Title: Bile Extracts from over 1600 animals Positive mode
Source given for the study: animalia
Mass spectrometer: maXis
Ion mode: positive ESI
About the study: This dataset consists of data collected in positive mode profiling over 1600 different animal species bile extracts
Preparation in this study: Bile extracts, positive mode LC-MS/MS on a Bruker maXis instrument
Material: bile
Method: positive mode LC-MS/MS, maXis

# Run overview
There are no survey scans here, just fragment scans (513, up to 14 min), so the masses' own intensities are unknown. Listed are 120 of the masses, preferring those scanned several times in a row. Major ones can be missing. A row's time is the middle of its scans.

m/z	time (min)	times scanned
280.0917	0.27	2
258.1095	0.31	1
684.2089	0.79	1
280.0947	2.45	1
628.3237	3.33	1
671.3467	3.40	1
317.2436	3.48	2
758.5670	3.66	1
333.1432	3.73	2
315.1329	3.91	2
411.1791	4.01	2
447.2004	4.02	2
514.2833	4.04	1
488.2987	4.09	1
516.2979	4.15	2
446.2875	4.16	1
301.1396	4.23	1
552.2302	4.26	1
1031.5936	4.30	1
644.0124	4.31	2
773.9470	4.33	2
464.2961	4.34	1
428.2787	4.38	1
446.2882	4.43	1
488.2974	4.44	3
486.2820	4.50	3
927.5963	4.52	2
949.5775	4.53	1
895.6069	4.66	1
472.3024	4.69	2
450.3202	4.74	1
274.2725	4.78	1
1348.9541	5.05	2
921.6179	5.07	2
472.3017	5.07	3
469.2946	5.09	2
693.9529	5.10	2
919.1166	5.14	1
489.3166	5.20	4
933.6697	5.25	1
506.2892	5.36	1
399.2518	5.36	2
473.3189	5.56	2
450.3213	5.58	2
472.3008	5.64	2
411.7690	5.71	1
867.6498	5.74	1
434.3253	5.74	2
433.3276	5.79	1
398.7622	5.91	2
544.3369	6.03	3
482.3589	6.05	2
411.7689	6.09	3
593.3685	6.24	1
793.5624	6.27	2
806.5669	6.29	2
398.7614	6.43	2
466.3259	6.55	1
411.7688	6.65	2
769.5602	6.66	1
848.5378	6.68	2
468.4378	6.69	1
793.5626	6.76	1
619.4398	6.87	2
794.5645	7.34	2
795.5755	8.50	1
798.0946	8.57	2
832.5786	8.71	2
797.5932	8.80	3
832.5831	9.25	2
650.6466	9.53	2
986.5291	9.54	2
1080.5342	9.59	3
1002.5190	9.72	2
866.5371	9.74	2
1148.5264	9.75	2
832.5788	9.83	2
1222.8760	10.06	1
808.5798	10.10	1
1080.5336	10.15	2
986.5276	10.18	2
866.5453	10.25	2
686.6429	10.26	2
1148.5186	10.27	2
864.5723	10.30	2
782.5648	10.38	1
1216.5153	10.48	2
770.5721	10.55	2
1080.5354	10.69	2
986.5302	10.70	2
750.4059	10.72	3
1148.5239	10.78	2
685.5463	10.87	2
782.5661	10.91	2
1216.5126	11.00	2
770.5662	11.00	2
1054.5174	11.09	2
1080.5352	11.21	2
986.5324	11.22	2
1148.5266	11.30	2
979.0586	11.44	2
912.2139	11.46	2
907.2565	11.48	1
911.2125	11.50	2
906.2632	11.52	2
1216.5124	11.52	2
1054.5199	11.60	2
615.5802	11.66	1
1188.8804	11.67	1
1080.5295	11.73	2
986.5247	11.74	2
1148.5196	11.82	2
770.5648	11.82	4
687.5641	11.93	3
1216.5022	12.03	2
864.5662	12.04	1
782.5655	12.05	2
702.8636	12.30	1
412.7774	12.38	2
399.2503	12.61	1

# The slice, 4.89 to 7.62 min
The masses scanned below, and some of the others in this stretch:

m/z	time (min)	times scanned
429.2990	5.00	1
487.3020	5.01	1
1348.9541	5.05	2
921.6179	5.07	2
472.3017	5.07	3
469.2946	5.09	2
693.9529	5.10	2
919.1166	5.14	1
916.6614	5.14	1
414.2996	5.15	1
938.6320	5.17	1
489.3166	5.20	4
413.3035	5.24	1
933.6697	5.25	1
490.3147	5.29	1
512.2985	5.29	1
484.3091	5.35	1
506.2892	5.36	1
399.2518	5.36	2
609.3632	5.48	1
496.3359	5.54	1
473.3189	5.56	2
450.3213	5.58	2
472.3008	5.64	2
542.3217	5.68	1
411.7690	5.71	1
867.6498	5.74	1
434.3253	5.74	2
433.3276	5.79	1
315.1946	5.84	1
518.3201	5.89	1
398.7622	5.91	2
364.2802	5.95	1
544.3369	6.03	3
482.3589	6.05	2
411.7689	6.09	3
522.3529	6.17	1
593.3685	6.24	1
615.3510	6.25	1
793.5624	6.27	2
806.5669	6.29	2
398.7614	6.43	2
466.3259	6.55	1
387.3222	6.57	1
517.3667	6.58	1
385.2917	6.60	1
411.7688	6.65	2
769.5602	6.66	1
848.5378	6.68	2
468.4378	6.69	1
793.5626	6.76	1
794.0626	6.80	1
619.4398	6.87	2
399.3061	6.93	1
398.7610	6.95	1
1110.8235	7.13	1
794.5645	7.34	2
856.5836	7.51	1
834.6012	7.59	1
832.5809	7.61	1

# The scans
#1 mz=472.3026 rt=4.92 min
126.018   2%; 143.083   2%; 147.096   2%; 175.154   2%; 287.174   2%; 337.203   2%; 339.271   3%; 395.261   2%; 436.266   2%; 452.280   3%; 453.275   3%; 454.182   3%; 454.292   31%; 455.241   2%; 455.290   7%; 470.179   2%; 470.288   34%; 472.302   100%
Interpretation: Tentative composition C26H43NNaO5+.

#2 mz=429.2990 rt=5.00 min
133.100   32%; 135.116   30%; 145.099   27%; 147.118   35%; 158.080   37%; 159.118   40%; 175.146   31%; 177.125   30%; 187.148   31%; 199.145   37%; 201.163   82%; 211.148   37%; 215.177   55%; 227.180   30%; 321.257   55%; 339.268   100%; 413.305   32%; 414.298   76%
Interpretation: Tentative composition C27H41O4+.

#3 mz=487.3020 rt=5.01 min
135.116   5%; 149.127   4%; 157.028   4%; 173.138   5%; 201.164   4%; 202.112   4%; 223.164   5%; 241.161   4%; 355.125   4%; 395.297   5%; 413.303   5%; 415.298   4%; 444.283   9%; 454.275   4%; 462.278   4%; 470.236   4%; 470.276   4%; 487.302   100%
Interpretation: Tentative composition C29H43O6+. This scan alone may not settle the call.

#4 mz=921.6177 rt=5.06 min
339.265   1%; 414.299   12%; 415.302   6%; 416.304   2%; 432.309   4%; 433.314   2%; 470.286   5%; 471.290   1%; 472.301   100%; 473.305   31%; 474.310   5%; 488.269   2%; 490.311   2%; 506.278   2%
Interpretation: The ion is C52H86N2NaO10+. (p = 0.99)

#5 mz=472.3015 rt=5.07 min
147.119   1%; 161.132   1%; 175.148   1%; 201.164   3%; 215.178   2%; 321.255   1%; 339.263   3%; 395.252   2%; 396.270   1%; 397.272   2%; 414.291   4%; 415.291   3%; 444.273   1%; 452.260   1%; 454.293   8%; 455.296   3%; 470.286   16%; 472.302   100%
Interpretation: The ion is C26H43NNaO5+.

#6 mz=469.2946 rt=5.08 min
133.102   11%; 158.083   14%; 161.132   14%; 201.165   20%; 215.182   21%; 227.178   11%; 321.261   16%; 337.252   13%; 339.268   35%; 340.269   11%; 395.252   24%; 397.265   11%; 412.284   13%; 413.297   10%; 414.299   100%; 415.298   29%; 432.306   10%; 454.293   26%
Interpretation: Losses from the precursor: C5H8O4 to 337.252. Fragments with one fitting formula: 133.102 C10H13+.

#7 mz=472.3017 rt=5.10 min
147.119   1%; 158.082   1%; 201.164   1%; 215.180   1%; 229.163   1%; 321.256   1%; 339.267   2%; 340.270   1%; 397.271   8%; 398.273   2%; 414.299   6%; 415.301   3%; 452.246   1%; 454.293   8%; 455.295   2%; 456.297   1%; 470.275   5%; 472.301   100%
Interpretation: [M+Na]+ of C26H43NO5; best candidate, uncertain: glycodeoxycholic acid, CC(CCC(=O)NCC(=O)O)C1CCC2C3CCC4CC(O)CCC4(C)C3CC(O)C12C. (p = 0.61). Likely class: Steroids and steroid derivatives.
Ranked candidates for C26H43NO5 [M+Na]+:
glycodeoxycholic acid, CC(CCC(=O)NCC(=O)O)C1CCC2C3CCC4CC(O)CCC4(C)C3CC(O)C12C 61%
CC(CCC(=O)NCC(=O)O)C1CCC2C3C(O)CC4CCCCC4(C)C3CC(O)C12C (in silico) 3%
something else 36%
Assigned peaks:
472.301 precursor
454.293 C26H41NNaO4+
397.271 C24H38NaO3+
215.180 C16H23+
201.164 C15H21+
158.082 C7H12NO3+

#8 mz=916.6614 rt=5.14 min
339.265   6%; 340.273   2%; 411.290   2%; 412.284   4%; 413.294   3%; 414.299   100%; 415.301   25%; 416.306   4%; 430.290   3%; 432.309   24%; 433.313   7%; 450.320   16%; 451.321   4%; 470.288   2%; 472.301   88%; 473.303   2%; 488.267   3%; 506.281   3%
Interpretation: Comes out with scan 7, and the two masses fit one molecule, C26H43NO5, as [M+Na]+ there and [2M+NH4]+ here. So this ion is probably C52H90N3O10+.
Assigned peaks:
412.284 C26H38NO3+
339.265 C19H35N2O3+

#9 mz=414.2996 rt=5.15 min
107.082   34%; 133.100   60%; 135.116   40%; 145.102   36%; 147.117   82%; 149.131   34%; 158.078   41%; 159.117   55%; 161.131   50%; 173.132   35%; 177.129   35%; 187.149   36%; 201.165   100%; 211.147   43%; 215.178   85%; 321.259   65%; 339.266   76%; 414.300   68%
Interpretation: The ion is C26H40NO3+. (p = 1.00).
Assigned peaks:
414.300 precursor
339.266 C24H35O+
321.259 C24H33+
215.178 C16H23+
211.147 C16H19+
201.165 C15H21+
187.149 C14H19+
173.132 C13H17+
161.131 C12H17+
159.117 C12H15+
149.131 C11H17+
147.117 C11H15+
135.116 C10H15+
133.100 C10H13+

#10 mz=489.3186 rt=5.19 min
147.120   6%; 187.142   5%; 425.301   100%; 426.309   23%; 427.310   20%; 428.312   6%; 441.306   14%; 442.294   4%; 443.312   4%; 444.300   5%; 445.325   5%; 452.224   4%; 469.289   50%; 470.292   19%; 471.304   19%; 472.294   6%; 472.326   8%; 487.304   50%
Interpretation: Ion C27H46NaO6+, likely [M+Na]+ of C27H46O6; structure open.

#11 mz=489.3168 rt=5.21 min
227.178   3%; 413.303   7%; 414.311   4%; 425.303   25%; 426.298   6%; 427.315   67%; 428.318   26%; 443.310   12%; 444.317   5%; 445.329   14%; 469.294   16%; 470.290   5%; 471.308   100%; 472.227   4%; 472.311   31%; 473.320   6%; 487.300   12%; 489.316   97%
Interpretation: Ion C27H46NaO6+, likely [M+Na]+ of C27H46O6; structure open. (p = 0.96). Likely class: Steroids and steroid derivatives.
Ranked candidates for C27H46O6 [M+Na]+:
CC(CCC(O)C(C)C(=O)O)C1CCC2C3C(O)CC4CC(O)CCC4(C)C3CC(O)C12C 7%
CC(CCCC(C)(O)C(=O)O)C1CCC2C3C(O)CC4CC(O)CCC4(C)C3CC(O)C12C 5%
something else 88%
Assigned peaks:
489.316 precursor
471.308 C27H44NaO5+
445.329 C26H46NaO4+
443.310 C26H44NaO4+
427.315 C26H44NaO3+
425.303 C26H42NaO3+

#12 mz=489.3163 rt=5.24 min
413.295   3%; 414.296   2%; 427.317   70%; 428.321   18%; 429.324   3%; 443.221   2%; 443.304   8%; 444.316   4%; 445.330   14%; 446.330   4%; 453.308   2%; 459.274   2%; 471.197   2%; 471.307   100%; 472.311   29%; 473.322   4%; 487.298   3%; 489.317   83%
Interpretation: Ion C27H46NaO6+, likely [M+Na]+ of C27H46O6; structure open. (p = 0.97). Likely class: Steroids and steroid derivatives.
Ranked candidates for C27H46O6 [M+Na]+:
CC(CCC(O)C(C)C(=O)O)C1CCC2C3C(O)CC4CC(O)CCC4(C)C3CC(O)C12C 7%
CC(CCCC(C)(O)C(=O)O)C1CCC2C3C(O)CC4CC(O)CCC4(C)C3CC(O)C12C 5%
something else 88%
Assigned peaks:
489.317 precursor
471.307 C27H44NaO5+
445.330 C26H46NaO4+
427.317 C26H44NaO3+

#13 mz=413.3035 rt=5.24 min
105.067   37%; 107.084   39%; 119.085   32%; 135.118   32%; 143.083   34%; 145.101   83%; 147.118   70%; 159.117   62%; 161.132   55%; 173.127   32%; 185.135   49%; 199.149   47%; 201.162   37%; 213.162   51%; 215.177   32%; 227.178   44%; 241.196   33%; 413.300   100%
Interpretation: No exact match. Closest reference: a known compound, CC(CCC(O)C(C)C(=O)O)C1CCC2C3C(O)CC4CC(O)CCC4(C)C3CCC12C ([M+H-2H2O]+ 415.3207), shifted by -2.0157 (-H2). Ion formula C27H41O3+. The link is tentative.
Assigned peaks:
413.300 precursor
241.196 C18H25+
227.178 C17H23+
213.162 C16H21+
201.162 C15H21+
199.149 C15H19+
161.132 C12H17+
159.117 C12H15+
147.118 C11H15+
145.101 C11H13+
135.118 C10H15+
119.085 C9H11+

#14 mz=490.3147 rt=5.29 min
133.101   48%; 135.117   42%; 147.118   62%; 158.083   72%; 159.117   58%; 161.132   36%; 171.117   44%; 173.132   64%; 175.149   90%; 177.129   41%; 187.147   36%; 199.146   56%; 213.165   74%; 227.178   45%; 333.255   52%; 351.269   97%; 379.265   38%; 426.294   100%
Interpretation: The ion is C28H44NO6+. (p = 0.99).
Assigned peaks:
379.265 C26H35O2+
351.269 C25H35O+
333.255 C25H33+
227.178 C17H23+
213.165 C16H21+
199.146 C15H19+
187.147 C14H19+
175.149 C13H19+
173.132 C13H17+
171.117 C13H15+
161.132 C12H17+
159.117 C12H15+
135.117 C10H15+
133.101 C10H13+

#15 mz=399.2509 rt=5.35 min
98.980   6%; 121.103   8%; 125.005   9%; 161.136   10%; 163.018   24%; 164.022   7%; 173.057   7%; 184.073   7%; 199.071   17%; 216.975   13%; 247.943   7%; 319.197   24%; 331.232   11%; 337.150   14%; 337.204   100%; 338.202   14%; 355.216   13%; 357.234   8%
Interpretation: Tentative composition C18H40O7P+. This ion alone may not settle the call. Much of the strong signal is not assigned to this ion.

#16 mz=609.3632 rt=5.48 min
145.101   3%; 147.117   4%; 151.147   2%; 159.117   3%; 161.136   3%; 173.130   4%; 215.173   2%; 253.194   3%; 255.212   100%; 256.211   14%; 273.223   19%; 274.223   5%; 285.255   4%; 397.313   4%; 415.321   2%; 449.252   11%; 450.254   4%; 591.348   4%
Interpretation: Ion C33H53O10+, likely [M+H]+ of C33H52O10; structure open. (p = 0.98). Likely class: Steroids and steroid derivatives.
Assigned peaks:
449.252 C25H37O7+
255.212 C19H27+
147.117 C11H15+

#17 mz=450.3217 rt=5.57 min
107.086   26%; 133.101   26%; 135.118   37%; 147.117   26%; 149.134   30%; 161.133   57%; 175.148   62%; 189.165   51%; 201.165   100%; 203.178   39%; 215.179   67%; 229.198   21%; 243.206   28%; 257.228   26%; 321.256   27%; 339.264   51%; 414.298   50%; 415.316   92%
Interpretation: [M+H]+ of C26H43NO5, probably Glycoursodeoxycholic acid, CC(CCC(=O)NCC(=O)O)C1CCC2C3C(O)CC4CC(O)CCC4(C)C3CCC12C. (p = 0.78). Likely class: Steroids and steroid derivatives. This scan alone may not settle the call.
Ranked candidates for C26H43NO5 [M+H]+:
Glycoursodeoxycholic acid, CC(CCC(=O)NCC(=O)O)C1CCC2C3C(O)CC4CC(O)CCC4(C)C3CCC12C 78%
glycodeoxycholic acid, CC(CCC(=O)NCC(=O)O)C1CCC2C3CCC4CC(O)CCC4(C)C3CC(O)C12C 3%
something else 19%
Assigned peaks:
414.298 C26H40NO3+
321.256 C24H33+
257.228 C19H29+
215.179 C16H23+
203.178 C15H23+
201.165 C15H21+
189.165 C14H21+
175.148 C13H19+
161.133 C12H17+
147.117 C11H15+
133.101 C10H13+
107.086 C8H11+

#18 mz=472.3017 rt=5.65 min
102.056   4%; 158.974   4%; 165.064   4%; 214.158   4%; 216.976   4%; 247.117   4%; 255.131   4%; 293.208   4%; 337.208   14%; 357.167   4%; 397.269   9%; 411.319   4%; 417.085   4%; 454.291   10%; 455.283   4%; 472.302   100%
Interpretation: Appears at about the same time as scan 17, and together they fit one molecule, C26H43NO5, as [M+H]+ there and [M+Na]+ here. That would make the ion C26H43NNaO5+.
Assigned peaks:
472.302 precursor
454.291 C26H41NNaO4+
397.269 C24H38NaO3+
357.167 C19H26NaO5+
293.208 C16H30NaO3+
214.158 C15H20N+
102.056 C4H8NO2+

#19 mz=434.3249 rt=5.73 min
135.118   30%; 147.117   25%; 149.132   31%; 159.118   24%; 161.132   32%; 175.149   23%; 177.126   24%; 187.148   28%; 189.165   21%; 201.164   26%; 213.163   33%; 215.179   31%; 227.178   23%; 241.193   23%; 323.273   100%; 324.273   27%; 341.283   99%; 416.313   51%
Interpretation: Tentative: Glycolithocholic acid (C26H43NO4, [M+H]+), C12(C)CCC(O)CC1CCC1C2CCC2(C)C(C(C)CCC(=O)NCC(=O)O)CCC12, or a close isomer. Belongs to Lipids and lipid-like molecules > Steroids and steroid derivatives.
Assigned peaks:
416.313 C26H42NO3+
341.283 C24H37O+
323.273 C24H35+
241.193 C18H25+
227.178 C17H23+
215.179 C16H23+
213.163 C16H21+
201.164 C15H21+
189.165 C14H21+
187.148 C14H19+
175.149 C13H19+
161.132 C12H17+
159.118 C12H15+
149.132 C11H17+
147.117 C11H15+
135.118 C10H15+

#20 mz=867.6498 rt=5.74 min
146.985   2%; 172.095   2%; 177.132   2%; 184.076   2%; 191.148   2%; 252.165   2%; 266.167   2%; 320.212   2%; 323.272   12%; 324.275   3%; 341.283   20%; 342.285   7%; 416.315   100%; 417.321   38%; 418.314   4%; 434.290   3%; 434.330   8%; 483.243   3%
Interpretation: Appears at about the same time as scan 19, and together they fit one molecule, C26H43NO4, as [M+H]+ there and [2M+H]+ here. The ion is then C52H87N2O8+.
Assigned peaks:
418.314 C22H44NO6+
417.321 C23H45O6+
416.315 C26H42NO3+
341.283 C24H37O+
323.272 C24H35+

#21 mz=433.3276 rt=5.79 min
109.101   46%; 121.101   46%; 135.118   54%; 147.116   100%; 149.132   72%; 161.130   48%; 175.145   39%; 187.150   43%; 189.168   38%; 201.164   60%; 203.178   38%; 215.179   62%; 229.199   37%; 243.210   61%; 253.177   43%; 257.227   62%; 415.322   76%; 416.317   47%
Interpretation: Tentative composition C27H45O4+. (p = 0.82). Likely class: Steroids and steroid derivatives.
Assigned peaks:
415.322 C27H43O3+
257.227 C19H29+
243.210 C18H27+
215.179 C16H23+
203.178 C15H23+
201.164 C15H21+
149.132 C11H17+
147.116 C11H15+
135.118 C10H15+
121.101 C9H13+
109.101 C8H13+

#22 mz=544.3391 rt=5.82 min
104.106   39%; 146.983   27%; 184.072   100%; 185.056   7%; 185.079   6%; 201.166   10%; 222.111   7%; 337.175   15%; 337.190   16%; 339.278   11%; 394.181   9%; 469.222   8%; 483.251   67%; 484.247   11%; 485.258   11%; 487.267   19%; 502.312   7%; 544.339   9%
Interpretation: A weak lead: LPC 20:4, C28H50NO7P, [M+H]+. (p = 0.69).
Assigned peaks:
544.339 precursor
337.190 C19H30O3P+
337.175 C15H30O6P+
222.111 C12H16NO3+
185.056 C5H14O5P+
184.072 C5H15NO4P+
104.106 C5H14NO+

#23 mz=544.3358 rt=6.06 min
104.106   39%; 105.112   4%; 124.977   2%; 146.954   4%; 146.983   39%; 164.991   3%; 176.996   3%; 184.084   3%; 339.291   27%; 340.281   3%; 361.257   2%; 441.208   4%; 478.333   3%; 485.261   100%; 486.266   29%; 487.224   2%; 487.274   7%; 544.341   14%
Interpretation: Ion C26H52NNaO7P+, likely [M+Na]+ of C26H52NO7P; structure open. (p = 0.96). Likely class: Glycerophospholipids.
Assigned peaks:
544.341 precursor
485.261 C23H43NaO7P+
339.291 C21H39O3+
104.106 C5H14NO+

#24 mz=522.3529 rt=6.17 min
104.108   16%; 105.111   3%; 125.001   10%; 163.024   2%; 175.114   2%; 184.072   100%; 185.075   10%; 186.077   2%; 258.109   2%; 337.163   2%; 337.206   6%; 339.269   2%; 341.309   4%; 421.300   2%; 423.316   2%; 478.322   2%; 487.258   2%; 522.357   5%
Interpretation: Level 3: LPC 18:1 | C26H52NO7P | [M+H]+. The chain is known only by its carbons and double bonds.
Assigned peaks:
522.357 precursor
184.072 C5H15NO4P+
125.001 C2H6O4P+
104.108 C5H14NO+

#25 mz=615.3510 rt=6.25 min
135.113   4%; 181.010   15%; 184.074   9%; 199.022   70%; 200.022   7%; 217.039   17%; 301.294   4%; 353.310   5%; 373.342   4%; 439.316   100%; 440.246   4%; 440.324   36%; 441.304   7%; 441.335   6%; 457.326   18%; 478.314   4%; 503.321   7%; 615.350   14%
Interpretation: Tentative composition C33H52NaO9+. This scan alone may not settle the call. (p = 0.72).
Assigned peaks:
615.350 precursor
457.326 C27H46NaO4+
441.304 C21H45O9+
439.316 C27H44NaO3+
181.010 C6H6NaO5+

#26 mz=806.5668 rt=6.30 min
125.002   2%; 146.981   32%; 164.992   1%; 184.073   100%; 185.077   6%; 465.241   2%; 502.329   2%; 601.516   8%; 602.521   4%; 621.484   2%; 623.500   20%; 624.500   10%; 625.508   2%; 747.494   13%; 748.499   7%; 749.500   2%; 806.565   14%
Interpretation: Ion C46H81NO8P+, likely [M+H]+ of C46H80NO8P; structure open. (p = 0.95). Likely class: Glycerophospholipids.
Assigned peaks:
747.494 C43H72O8P+
601.516 C39H69O4+
184.073 C5H15NO4P+

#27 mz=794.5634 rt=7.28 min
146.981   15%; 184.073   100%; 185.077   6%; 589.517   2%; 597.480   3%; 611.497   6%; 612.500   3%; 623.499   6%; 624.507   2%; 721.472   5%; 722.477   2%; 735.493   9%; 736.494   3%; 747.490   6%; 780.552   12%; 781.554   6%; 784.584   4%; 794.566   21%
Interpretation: Ion C45H81NO8P+, likely [M+H]+ of C45H80NO8P; structure open. (p = 0.95). Likely class: Glycerophospholipids.
Assigned peaks:
780.552 C44H79NO8P+
735.493 C42H72O8P+
184.073 C5H15NO4P+

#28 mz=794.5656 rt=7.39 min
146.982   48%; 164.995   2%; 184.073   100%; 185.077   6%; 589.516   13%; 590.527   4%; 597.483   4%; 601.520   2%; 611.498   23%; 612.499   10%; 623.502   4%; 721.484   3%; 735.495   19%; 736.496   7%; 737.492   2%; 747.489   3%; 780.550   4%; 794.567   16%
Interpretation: Ion C45H81NO8P+, likely [M+H]+ of C45H80NO8P; structure open. (p = 0.88). Likely class: Glycerophospholipids. This scan alone may not settle the call.
Assigned peaks:
794.567 precursor
735.495 C42H72O8P+
589.516 C38H69O4+
184.073 C5H15NO4P+

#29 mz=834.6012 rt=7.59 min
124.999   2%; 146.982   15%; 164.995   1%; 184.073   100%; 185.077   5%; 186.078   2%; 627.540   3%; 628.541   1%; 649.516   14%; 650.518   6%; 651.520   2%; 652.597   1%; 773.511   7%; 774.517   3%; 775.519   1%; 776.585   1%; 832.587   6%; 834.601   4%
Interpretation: Lipid PC 40:6 (C48H84NO8P, [M+H]+); chains and positions are not fixed. (p = 0.96).
Assigned peaks:
834.601 precursor
184.073 C5H15NO4P+

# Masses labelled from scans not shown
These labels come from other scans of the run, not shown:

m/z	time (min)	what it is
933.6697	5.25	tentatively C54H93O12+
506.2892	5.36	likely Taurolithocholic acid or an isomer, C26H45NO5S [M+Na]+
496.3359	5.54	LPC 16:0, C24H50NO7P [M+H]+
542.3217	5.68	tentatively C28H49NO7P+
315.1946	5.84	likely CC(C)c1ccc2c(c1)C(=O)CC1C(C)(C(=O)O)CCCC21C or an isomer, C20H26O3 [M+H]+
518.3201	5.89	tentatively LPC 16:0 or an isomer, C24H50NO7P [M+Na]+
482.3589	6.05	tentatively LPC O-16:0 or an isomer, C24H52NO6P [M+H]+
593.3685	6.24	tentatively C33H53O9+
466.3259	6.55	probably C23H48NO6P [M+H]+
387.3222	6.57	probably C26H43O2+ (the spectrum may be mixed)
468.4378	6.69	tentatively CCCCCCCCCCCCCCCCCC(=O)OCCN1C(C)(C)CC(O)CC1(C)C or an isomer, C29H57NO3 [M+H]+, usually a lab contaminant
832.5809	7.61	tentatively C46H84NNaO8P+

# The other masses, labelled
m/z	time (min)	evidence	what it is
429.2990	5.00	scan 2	tentatively C27H41O4+
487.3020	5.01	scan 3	tentatively C29H43O6+
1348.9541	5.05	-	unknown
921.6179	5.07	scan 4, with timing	probably [2M+Na]+ of the molecule that gives 472.3017 (tentatively glycodeoxycholic acid)
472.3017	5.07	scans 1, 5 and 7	tentatively glycodeoxycholic acid, C26H43NO5 [M+Na]+
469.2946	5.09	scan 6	unknown
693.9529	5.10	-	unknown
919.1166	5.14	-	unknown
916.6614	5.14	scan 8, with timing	probably [2M+NH4]+ of the molecule that gives 472.3017 (tentatively glycodeoxycholic acid)
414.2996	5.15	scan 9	C26H40NO3+
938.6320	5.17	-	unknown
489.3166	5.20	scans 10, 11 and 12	probably C27H46O6 [M+Na]+
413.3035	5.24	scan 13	C27H41O3+
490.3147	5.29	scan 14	C28H44NO6+
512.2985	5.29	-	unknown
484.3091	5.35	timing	probably [M+H]+ of the molecule that gives 506.2892 (likely Taurolithocholic acid or an isomer)
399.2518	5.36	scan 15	tentatively C18H40O7P+ (the spectrum may be mixed)
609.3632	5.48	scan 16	probably C33H52O10 [M+H]+
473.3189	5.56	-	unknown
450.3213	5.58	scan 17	likely Glycoursodeoxycholic acid, C26H43NO5 [M+H]+
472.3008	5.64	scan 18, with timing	probably [M+Na]+ of the molecule that gives 450.3213 (likely Glycoursodeoxycholic acid)
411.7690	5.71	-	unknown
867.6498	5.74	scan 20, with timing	probably [2M+H]+ of the molecule that gives 434.3253 (tentatively Glycolithocholic acid or an isomer)
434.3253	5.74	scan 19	tentatively Glycolithocholic acid or an isomer, C26H43NO4 [M+H]+
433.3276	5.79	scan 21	tentatively C27H45O4+
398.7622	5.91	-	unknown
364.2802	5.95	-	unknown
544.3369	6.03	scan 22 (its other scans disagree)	tentatively LPC 20:4, C28H50NO7P [M+H]+
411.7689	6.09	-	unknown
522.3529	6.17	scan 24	LPC 18:1, C26H52NO7P [M+H]+
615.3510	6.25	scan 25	tentatively C33H52NaO9+
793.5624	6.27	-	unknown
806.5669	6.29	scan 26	probably C46H80NO8P [M+H]+
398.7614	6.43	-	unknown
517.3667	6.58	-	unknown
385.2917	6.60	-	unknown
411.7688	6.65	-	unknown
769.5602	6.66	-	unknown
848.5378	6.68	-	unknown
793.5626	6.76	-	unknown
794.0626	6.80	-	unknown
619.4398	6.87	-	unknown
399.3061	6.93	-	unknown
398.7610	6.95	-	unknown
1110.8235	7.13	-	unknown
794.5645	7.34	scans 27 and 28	probably C45H80NO8P [M+H]+
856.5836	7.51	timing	probably [M+Na]+ of the molecule that gives 834.6012 (PC 40:6)
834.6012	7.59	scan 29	PC 40:6, C48H84NO8P [M+H]+

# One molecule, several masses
- At 5.07 min, 3 masses probably come from one molecule, tentatively glycodeoxycholic acid (C26H43NO5): 472.3017 [M+Na]+, 921.6179 [2M+Na]+ and 916.6614 [2M+NH4]+.
- At 5.36 min, 2 masses probably come from one molecule, likely Taurolithocholic acid or an isomer (C26H45NO5S): 506.2892 [M+Na]+ and 484.3091 [M+H]+.
- At 5.58 min, 2 masses probably come from one molecule, likely Glycoursodeoxycholic acid (C26H43NO5): 450.3213 [M+H]+ and 472.3008 [M+Na]+.
- At 5.74 min, 2 masses probably come from one molecule, tentatively Glycolithocholic acid or an isomer (C26H43NO4): 434.3253 [M+H]+ and 867.6498 [2M+H]+.
- At 7.59 min, 2 masses probably come from one molecule, PC 40:6 (C48H84NO8P): 834.6012 [M+H]+ and 856.5836 [M+Na]+.